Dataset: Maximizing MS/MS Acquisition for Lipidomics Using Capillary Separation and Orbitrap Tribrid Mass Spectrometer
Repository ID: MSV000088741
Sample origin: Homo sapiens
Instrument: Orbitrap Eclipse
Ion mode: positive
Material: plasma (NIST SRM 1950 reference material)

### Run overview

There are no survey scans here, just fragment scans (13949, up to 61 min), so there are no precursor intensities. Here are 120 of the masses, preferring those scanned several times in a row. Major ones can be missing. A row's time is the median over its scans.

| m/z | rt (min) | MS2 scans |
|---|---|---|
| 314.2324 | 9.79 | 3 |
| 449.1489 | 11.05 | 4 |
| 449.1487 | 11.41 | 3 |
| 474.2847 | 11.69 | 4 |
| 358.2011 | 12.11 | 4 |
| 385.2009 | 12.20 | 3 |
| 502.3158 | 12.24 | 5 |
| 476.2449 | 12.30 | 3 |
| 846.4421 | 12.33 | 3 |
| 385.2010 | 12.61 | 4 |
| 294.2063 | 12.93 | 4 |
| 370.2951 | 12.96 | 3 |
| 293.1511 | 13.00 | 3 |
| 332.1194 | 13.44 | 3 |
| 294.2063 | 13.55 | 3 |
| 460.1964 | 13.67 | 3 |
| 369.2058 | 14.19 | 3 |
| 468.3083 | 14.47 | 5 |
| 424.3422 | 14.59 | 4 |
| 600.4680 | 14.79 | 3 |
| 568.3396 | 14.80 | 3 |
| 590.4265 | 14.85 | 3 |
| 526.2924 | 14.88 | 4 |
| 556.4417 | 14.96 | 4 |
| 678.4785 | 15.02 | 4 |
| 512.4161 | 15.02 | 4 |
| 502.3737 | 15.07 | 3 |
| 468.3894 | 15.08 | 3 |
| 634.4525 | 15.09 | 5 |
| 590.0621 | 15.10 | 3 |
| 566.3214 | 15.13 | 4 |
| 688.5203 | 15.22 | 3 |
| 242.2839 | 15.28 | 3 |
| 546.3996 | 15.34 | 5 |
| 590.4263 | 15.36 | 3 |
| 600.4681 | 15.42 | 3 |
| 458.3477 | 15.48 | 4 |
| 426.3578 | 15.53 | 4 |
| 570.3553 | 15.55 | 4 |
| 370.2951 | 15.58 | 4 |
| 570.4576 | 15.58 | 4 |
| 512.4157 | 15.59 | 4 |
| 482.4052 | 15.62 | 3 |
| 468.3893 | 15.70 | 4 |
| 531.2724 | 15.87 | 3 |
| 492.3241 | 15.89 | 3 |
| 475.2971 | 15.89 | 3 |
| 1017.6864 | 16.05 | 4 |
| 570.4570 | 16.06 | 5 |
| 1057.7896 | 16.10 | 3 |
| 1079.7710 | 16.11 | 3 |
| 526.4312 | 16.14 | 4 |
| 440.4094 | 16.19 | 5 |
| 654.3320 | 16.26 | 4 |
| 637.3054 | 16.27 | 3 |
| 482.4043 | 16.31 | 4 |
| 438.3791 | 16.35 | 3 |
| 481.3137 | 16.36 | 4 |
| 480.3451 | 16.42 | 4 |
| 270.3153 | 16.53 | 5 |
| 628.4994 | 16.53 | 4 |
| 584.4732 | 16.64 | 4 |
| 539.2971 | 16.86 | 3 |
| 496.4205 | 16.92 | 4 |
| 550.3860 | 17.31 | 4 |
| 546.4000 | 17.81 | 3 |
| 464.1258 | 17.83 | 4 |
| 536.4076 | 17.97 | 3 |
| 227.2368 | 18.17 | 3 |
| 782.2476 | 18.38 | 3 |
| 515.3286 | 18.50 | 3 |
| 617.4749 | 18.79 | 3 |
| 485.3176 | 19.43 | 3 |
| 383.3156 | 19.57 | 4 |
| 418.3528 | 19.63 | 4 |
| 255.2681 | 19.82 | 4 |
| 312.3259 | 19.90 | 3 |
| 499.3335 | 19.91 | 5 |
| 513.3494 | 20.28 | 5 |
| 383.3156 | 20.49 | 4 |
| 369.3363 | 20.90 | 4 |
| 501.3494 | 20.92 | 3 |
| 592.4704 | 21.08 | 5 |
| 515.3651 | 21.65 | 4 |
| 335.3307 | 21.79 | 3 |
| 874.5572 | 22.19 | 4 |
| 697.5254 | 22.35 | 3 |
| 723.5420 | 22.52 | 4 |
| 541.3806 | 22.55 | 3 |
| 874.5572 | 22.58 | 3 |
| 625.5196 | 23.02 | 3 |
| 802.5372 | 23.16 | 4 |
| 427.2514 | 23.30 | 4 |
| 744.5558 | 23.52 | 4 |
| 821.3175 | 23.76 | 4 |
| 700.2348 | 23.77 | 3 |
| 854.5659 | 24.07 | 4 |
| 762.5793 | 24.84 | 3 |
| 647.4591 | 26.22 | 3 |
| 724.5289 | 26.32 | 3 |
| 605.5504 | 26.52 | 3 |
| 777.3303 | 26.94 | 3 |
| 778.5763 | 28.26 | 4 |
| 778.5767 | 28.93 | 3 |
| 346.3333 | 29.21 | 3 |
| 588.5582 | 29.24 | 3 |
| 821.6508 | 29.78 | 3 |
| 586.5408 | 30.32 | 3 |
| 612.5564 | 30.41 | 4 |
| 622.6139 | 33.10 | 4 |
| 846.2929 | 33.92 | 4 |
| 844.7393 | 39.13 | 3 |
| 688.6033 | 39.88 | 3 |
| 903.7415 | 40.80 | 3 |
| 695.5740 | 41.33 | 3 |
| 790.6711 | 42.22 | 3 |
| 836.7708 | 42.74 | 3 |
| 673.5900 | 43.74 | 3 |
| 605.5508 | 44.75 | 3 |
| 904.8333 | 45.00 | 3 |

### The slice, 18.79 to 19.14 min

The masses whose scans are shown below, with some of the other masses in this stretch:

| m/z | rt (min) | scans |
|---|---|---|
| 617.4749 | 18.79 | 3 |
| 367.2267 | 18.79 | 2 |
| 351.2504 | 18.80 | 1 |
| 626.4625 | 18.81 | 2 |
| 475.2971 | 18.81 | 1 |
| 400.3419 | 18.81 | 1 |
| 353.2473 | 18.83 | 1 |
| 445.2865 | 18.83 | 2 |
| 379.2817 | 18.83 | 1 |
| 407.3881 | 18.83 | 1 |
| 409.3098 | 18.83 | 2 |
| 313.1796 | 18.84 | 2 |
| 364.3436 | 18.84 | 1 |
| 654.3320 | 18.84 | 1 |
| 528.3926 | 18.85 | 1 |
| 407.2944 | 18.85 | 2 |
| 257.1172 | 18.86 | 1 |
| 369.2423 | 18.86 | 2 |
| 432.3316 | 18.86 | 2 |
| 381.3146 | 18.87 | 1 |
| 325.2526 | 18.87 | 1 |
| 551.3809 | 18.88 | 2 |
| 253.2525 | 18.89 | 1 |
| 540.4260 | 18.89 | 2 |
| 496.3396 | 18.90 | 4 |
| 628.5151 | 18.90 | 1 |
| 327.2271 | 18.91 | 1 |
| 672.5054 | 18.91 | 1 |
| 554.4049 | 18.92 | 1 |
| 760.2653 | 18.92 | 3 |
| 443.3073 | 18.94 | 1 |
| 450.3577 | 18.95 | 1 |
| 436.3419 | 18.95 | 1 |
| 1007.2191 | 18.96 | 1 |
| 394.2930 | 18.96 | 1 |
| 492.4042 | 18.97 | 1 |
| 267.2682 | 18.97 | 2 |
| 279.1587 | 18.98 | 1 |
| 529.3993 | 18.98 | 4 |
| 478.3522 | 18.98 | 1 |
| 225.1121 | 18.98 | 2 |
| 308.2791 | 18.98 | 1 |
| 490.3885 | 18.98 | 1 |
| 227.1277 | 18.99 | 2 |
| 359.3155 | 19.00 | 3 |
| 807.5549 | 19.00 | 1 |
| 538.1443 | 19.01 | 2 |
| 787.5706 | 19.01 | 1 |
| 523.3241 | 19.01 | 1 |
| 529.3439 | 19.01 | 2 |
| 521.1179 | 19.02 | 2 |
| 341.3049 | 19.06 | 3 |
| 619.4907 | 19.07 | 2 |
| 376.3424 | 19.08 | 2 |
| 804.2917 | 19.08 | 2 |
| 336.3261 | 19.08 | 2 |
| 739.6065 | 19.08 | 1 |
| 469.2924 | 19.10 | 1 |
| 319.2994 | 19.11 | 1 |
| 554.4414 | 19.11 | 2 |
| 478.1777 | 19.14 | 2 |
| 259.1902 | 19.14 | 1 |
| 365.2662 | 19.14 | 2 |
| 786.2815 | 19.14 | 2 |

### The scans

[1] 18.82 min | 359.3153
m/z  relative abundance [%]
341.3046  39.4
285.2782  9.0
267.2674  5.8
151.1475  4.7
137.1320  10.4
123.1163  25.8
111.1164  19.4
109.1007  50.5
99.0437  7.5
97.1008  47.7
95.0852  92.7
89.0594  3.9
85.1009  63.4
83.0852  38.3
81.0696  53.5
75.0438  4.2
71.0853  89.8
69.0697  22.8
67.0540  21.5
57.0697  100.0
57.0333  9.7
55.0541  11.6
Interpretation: [M+H]+ of MG 18:0, C21H42O4; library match, given at the level the spectrum supports. (monoacylglycerol).
Annotated peaks: 55.0541 C4H7+ | 57.0333 C3H5O+ | 57.0697 C4H9+ | 67.0540 C5H7+ | 69.0697 C5H9+ | 71.0853 C5H11+ | 75.0438 C3H7O2+ | 81.0696 C6H9+ | 83.0852 C6H11+ | 85.1009 C6H13+ | 95.0852 C7H11+ | 97.1008 C7H13+ | 109.1007 C8H13+ | 111.1164 C8H15+ | 123.1163 C9H15+ | 137.1320 C10H17+ | 341.3046 C21H41O3+

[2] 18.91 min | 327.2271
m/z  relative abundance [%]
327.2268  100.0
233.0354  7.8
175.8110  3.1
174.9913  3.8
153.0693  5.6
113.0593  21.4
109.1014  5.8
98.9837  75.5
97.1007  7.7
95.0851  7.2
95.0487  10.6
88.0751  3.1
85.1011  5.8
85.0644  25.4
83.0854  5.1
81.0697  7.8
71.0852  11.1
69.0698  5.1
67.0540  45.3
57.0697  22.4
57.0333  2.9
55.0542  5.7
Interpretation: By mass alone: 113.0593 C6H9O2+, 109.1014 C8H13+, 97.1007 C7H13+, 95.0851 C7H11+, 95.0487 C6H7O+, 85.1011 C6H13+, 85.0644 C5H9O+, 83.0854 C6H11+, 81.0697 C6H9+, 71.0852 C5H11+, 69.0698 C5H9+, 67.0540 C5H7+, 57.0697 C4H9+, 55.0542 C4H7+. No formula scored well. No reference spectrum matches.

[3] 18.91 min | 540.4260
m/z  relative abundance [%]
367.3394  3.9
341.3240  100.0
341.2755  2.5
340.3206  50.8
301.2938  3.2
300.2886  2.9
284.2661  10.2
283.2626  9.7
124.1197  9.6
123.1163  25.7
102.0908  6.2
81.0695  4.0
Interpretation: Ion C31H58NO6+, likely [M+H]+ of C31H57NO6; structure open.

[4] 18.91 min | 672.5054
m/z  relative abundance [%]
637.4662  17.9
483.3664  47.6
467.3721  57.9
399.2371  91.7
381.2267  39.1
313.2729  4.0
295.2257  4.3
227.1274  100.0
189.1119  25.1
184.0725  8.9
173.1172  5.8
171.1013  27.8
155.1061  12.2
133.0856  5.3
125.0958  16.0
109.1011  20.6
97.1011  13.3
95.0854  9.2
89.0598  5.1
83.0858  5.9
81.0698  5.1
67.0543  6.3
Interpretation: Tentative composition C37H70NO9+.
Annotated peaks: 67.0543 C5H7+ | 81.0698 C6H9+ | 83.0858 C6H11+ | 95.0854 C7H11+ | 97.1011 C7H13+ | 109.1011 C8H13+ | 125.0958 C8H13O+ | 155.1061 C9H15O2+ | 171.1013 C9H15O3+ | 173.1172 C9H17O3+ | 189.1119 C9H17O4+ | 227.1274 C12H19O4+ | 295.2257 C18H31O3+ | 313.2729 C19H37O3+ | 399.2371 C21H35O7+ | 467.3721 C28H51O5+ | 483.3664 C28H51O6+ | 637.4662 C37H65O8+

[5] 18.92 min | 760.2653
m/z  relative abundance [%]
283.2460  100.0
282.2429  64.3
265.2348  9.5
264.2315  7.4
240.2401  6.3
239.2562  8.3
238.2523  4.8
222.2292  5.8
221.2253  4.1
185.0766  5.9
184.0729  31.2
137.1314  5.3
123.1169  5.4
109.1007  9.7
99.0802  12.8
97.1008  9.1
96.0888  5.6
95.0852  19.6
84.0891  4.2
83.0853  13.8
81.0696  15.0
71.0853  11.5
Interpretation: By mass alone: 123.1169 C9H15+, 109.1007 C8H13+, 99.0802 C6H11O+, 97.1008 C7H13+, 95.0852 C7H11+, 83.0853 C6H11+, 81.0696 C6H9+, 71.0853 C5H11+. No formula scored well. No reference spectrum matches.

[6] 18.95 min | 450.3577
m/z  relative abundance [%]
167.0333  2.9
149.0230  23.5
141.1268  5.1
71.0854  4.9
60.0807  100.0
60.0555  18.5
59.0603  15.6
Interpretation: Candidate ion formulas, none certain: C27H48NO4+ 0.76. Top candidate: [M+H]+ of C27H47NO4. If C27H48NO4+: fragment formulas: 149.0230 C8H5O3+, 141.1268 C9H17O+, 71.0854 C5H11+, 60.0807 C3H10N+. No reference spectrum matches.

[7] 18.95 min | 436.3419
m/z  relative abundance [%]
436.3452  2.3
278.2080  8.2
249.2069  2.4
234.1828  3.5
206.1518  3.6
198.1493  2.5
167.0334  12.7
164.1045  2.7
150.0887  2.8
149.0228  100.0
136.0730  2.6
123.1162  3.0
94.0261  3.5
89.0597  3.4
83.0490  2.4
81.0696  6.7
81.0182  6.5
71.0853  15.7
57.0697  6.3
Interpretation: Ion C26H46NO4+, likely [M+NH4]+ of C26H42O4; structure open. Class: Benzene and substituted derivatives.
Chance of each structure for C26H42O4 [M+NH4]+: Dinonyl phthalate, CCCCCCCCCOC(=O)c1ccccc1C(=O)OCCCCCCCCC 11% | Octyl decyl phthalate, CCCCCCCCCCOC(=O)c1ccccc1C(=O)OCCCCCCCC 5% | 1-O-heptyl 2-O-undecyl benzene-1,2-dicarboxylate, CCCCCCCCCCCOC(=O)c1ccccc1C(=O)OCCCCCCC 4% | bis(2-ethylheptyl) benzene-1,2-dicarboxylate, CCCCCC(CC)COC(=O)c1ccccc1C(=O)OCC(CC)CCCCC 3% | none of these 77%
Annotated peaks: 57.0697 C4H9+ | 71.0853 C5H11+ | 81.0696 C6H9+ | 149.0228 C8H5O3+ | 167.0334 C8H7O4+ | 436.3452 precursor

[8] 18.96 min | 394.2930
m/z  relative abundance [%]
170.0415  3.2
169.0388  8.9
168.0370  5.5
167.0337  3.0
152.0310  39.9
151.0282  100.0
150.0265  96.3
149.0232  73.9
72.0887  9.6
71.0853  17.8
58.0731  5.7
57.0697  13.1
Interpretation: By mass alone: 71.0853 C5H11+, 57.0697 C4H9+. No formula scored well. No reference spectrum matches.

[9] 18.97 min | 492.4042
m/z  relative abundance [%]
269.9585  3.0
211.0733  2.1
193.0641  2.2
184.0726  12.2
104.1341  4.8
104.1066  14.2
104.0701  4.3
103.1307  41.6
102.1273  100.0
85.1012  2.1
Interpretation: By mass alone: 104.1066 C5H14NO+, 102.1273 C6H16N+. No formula scored well. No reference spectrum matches.

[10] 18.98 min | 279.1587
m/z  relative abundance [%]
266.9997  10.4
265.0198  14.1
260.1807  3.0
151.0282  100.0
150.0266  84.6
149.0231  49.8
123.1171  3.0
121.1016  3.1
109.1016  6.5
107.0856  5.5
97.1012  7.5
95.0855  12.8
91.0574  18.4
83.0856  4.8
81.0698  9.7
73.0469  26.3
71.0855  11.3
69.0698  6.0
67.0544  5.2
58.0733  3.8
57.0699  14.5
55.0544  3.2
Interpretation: Ion C16H23O4+, likely [M+H]+ of C16H22O4; structure open. Much of the strong signal is not assigned to this ion.

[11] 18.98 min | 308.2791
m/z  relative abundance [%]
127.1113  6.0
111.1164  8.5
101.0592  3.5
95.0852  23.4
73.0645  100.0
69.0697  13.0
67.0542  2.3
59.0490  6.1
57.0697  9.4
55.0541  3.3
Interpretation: By mass alone: 95.0852 C7H11+, 73.0645 C4H9O+, 69.0697 C5H9+, 59.0490 C3H7O+, 57.0697 C4H9+. No formula scored well. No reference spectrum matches.

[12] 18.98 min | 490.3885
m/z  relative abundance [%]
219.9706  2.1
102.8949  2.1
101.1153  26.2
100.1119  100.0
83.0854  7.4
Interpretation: Candidate ion formulas, none certain: C30H52NO4+ 0.57. Top candidate: [M+H]+ of C30H51NO4. If C30H52NO4+: fragment formulas: 100.1119 C6H14N+, 83.0854 C6H11+. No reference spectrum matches.

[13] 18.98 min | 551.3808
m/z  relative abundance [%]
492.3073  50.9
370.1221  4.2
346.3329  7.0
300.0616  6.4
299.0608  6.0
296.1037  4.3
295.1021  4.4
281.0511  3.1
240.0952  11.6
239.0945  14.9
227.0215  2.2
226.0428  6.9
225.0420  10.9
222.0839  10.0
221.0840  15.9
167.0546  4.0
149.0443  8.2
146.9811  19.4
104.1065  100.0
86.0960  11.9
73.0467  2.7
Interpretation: By mass alone: 149.0443 C5H9O5+, 104.1065 C5H14NO+, 86.0960 C5H12N+. Possible markers: 104.1065 (choline). No formula scored well. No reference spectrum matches.

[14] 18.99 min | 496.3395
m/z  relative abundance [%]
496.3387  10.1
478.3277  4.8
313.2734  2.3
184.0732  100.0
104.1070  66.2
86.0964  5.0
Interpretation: Level 3: LPC 16:0 | C24H50NO7P | [M+H]+. The spectrum gives chain length, not branching or attachment site.
Annotated peaks: 86.0964 C5H12N+ | 104.1070 C5H14NO+ | 184.0732 C5H15NO4P+ | 478.3277 C24H49NO6P+ | 496.3387 precursor

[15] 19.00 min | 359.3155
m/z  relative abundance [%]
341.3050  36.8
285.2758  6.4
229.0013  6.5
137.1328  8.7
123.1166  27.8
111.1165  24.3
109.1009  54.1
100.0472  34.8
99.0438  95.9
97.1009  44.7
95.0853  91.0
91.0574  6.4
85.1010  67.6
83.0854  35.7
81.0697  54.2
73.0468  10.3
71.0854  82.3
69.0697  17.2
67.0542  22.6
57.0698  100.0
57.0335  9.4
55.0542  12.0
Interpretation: Tentative: MG 18:0 (C21H42O4, [M+H]+). Branching and the place of the chain on the backbone are not determined. Belongs to monoacylglycerol.
Annotated peaks: 55.0542 C4H7+ | 57.0335 C3H5O+ | 57.0698 C4H9+ | 67.0542 C5H7+ | 69.0697 C5H9+ | 71.0854 C5H11+ | 81.0697 C6H9+ | 83.0854 C6H11+ | 85.1010 C6H13+ | 95.0853 C7H11+ | 97.1009 C7H13+ | 109.1009 C8H13+ | 111.1165 C8H15+ | 123.1166 C9H15+ | 137.1328 C10H17+ | 341.3050 C21H41O3+

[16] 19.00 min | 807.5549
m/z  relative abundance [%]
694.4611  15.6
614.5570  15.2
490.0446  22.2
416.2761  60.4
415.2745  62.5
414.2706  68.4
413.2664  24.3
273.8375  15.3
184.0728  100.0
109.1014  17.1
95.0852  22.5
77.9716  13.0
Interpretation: By mass alone: 109.1014 C8H13+, 95.0852 C7H11+. No formula scored well. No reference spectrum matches.

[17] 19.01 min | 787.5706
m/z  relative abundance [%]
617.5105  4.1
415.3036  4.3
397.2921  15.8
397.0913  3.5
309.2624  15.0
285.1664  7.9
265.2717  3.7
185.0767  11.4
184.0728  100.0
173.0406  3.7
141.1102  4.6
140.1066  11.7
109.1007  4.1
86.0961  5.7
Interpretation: By mass alone: 140.1066 C8H14NO+, 86.0961 C5H12N+. No formula scored well. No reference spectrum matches.

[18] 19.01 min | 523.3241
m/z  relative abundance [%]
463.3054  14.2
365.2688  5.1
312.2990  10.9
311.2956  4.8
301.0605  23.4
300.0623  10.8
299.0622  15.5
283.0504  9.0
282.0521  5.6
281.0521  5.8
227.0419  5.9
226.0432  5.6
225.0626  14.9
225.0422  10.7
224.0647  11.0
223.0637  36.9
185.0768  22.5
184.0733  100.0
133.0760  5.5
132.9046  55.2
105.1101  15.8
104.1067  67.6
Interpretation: By mass alone: 133.0760 C8H9N2+, 104.1067 C5H14NO+. Possible markers: 104.1067 (choline). No formula scored well. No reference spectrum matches.

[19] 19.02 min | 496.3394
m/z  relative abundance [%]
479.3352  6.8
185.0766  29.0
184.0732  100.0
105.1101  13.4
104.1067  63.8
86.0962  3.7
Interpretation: Level 3: LPC 16:0 | C24H50NO7P | [M+H]+. Branching and the place of the chain on the backbone are not determined.
Annotated peaks: 104.1067 C5H14NO+ | 184.0732 C5H15NO4P+

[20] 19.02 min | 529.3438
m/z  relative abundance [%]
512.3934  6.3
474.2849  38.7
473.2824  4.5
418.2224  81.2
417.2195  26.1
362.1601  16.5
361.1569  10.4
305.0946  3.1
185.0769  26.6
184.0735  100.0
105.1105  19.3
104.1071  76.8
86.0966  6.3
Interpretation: By mass alone: 104.1071 C5H14NO+, 86.0966 C5H12N+. Possible markers: 104.1071 (choline). No formula scored well. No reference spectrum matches.

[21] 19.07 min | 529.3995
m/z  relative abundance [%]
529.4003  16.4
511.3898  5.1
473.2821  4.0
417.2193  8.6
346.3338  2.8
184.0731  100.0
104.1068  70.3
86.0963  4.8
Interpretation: Precursor ion composition C32H53N2O4+; no structure assigned.
Annotated peaks: 86.0963 C5H12N+ | 104.1068 C5H14NO+ | 511.3898 C32H51N2O3+ | 529.4003 precursor

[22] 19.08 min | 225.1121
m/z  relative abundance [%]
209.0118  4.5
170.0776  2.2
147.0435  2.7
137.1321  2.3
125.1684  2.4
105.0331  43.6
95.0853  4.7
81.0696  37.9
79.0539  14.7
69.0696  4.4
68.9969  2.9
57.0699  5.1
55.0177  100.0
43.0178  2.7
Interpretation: Ion formula C12H17O4+; adduct and structure open.
Annotated peaks: 55.0177 C3H3O+ | 57.0699 C4H9+ | 69.0696 C5H9+ | 79.0539 C6H7+ | 81.0696 C6H9+ | 95.0853 C7H11+ | 105.0331 C7H5O+

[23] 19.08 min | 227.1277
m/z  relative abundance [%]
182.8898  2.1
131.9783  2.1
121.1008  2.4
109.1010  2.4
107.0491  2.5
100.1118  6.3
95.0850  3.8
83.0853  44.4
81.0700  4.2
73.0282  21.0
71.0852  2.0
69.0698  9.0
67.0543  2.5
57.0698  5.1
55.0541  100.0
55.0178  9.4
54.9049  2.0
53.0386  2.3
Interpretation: Ion C12H19O4+, likely [M+H]+ of C12H18O4; structure open.
Chance of each structure for C12H18O4 [M+H]+: 1,6-Bis(acryloyloxy)hexane, C=CC(=O)OCCCCCCOC(=O)C=C 48% | (3-methyl-5-prop-2-enoyloxypentyl) prop-2-enoate, C=CC(=O)OCCC(C)CCOC(=O)C=C 7% | 2-prop-2-enoyloxyhexyl prop-2-enoate, C=CC(=O)OCC(CCCC)OC(=O)C=C 4% | 5-prop-2-enoyloxyhexyl prop-2-enoate, C=CC(=O)OCCCCC(C)OC(=O)C=C 4% | none of these 37%
Annotated peaks: 55.0178 C3H3O+ | 55.0541 C4H7+ | 57.0698 C4H9+ | 69.0698 C5H9+ | 73.0282 C3H5O2+ | 81.0700 C6H9+ | 83.0853 C6H11+

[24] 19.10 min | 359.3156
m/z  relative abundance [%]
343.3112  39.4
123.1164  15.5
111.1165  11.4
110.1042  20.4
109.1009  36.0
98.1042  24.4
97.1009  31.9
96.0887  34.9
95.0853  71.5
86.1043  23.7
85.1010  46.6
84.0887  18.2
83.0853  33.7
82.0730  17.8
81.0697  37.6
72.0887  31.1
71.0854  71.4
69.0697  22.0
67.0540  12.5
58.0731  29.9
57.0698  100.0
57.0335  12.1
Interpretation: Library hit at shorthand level: MG 18:0 | C21H42O4 | [M+H]+. The spectrum gives chain length, not branching or attachment site. Class: monoacylglycerol.
Annotated peaks: 57.0335 C3H5O+ | 57.0698 C4H9+ | 67.0540 C5H7+ | 69.0697 C5H9+ | 71.0854 C5H11+ | 81.0697 C6H9+ | 83.0853 C6H11+ | 85.1010 C6H13+ | 95.0853 C7H11+ | 97.1009 C7H13+ | 109.1009 C8H13+ | 111.1165 C8H15+ | 123.1164 C9H15+

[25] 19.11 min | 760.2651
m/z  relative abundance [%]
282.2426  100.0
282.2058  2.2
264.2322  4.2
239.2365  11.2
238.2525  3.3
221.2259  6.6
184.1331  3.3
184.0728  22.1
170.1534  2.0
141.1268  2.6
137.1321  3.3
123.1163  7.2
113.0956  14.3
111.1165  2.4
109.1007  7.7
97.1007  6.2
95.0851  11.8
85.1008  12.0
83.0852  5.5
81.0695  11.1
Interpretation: By mass alone: 123.1163 C9H15+, 113.0956 C7H13O+, 109.1007 C8H13+, 97.1007 C7H13+, 95.0851 C7H11+, 85.1008 C6H13+, 83.0852 C6H11+, 81.0695 C6H9+. No formula scored well. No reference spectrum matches.

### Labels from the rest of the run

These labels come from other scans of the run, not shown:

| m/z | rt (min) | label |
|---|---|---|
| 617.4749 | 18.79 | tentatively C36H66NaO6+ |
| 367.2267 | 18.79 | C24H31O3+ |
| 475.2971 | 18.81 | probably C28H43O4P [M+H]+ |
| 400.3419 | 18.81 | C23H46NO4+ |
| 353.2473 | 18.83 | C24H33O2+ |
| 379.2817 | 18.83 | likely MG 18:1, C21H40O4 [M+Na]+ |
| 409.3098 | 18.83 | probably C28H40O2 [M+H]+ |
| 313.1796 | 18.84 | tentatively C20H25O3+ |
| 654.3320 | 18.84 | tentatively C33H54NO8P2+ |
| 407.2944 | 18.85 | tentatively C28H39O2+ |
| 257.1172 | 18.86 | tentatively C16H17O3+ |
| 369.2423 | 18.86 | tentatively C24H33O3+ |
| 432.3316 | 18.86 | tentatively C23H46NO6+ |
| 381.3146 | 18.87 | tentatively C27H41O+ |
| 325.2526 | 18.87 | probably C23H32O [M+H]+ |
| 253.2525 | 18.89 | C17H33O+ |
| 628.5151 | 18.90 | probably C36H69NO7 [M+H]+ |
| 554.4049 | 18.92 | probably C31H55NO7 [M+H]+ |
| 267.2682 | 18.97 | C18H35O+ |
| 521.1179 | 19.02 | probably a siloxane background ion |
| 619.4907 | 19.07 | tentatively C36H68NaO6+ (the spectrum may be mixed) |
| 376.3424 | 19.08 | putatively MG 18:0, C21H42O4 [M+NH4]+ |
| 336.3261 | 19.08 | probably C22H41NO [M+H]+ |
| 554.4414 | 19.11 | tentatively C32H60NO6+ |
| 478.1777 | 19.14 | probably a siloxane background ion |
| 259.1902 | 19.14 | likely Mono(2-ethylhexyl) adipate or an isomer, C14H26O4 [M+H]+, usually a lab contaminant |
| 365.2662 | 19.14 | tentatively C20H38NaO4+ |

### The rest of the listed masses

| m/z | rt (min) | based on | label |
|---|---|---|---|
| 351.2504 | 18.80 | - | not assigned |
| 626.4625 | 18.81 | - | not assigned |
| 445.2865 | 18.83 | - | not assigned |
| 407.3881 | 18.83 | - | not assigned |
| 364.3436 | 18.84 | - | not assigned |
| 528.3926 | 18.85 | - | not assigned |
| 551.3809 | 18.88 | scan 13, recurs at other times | not assigned (perhaps background, or a peak's tail) |
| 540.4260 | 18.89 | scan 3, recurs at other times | probably C31H57NO6 [M+H]+ (perhaps background, or a peak's tail) |
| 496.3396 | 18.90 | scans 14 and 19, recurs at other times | LPC 16:0, C24H50NO7P [M+H]+ (perhaps background, or a peak's tail) |
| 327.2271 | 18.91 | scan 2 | not assigned |
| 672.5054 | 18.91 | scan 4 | tentatively C37H70NO9+ |
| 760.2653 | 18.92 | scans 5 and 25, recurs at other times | not assigned (perhaps background, or a peak's tail) |
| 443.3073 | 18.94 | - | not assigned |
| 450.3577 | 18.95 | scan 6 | not assigned |
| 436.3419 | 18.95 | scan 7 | probably C26H42O4 [M+NH4]+ |
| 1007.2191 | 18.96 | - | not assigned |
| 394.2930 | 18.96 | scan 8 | not assigned |
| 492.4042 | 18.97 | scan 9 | not assigned |
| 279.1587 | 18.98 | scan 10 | probably C16H22O4 [M+H]+ (the spectrum may be mixed) |
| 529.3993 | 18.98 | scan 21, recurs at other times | C32H53N2O4+ (perhaps background, or a peak's tail) |
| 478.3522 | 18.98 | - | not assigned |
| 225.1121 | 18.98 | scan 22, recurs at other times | C12H17O4+ (perhaps background, or a peak's tail) |
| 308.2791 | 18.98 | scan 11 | not assigned |
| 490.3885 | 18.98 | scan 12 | not assigned |
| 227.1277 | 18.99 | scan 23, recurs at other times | probably C12H18O4 [M+H]+ (perhaps background, or a peak's tail) |
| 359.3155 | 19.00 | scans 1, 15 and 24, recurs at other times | putatively MG 18:0, C21H42O4 [M+H]+ (perhaps background, or a peak's tail) |
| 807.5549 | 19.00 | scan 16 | not assigned |
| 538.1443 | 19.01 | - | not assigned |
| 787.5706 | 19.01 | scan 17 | not assigned |
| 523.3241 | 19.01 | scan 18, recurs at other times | not assigned (perhaps background, or a peak's tail) |
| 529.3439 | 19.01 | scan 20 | not assigned |
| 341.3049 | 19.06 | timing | probably [M+H-H2O]+ of the molecule that gives 376.3424 (putatively MG 18:0) |
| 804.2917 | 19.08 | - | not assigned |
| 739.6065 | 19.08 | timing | probably [2M+Na]+ of the molecule that gives 376.3424 (putatively MG 18:0) |
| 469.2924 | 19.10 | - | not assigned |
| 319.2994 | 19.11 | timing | probably [M+H-NH3]+ of the molecule that gives 336.3261 (C22H41NO) |
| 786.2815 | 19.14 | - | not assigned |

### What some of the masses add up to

- At 19.08 min, 3 masses probably come from one molecule, putatively MG 18:0 (C21H42O4): 376.3424 [M+NH4]+, 341.3049 [M+H-H2O]+ and 739.6065 [2M+Na]+.
- At 19.08 min, 2 masses probably come from one molecule, C22H41NO: 336.3261 [M+H]+ and 319.2994 [M+H-NH3]+.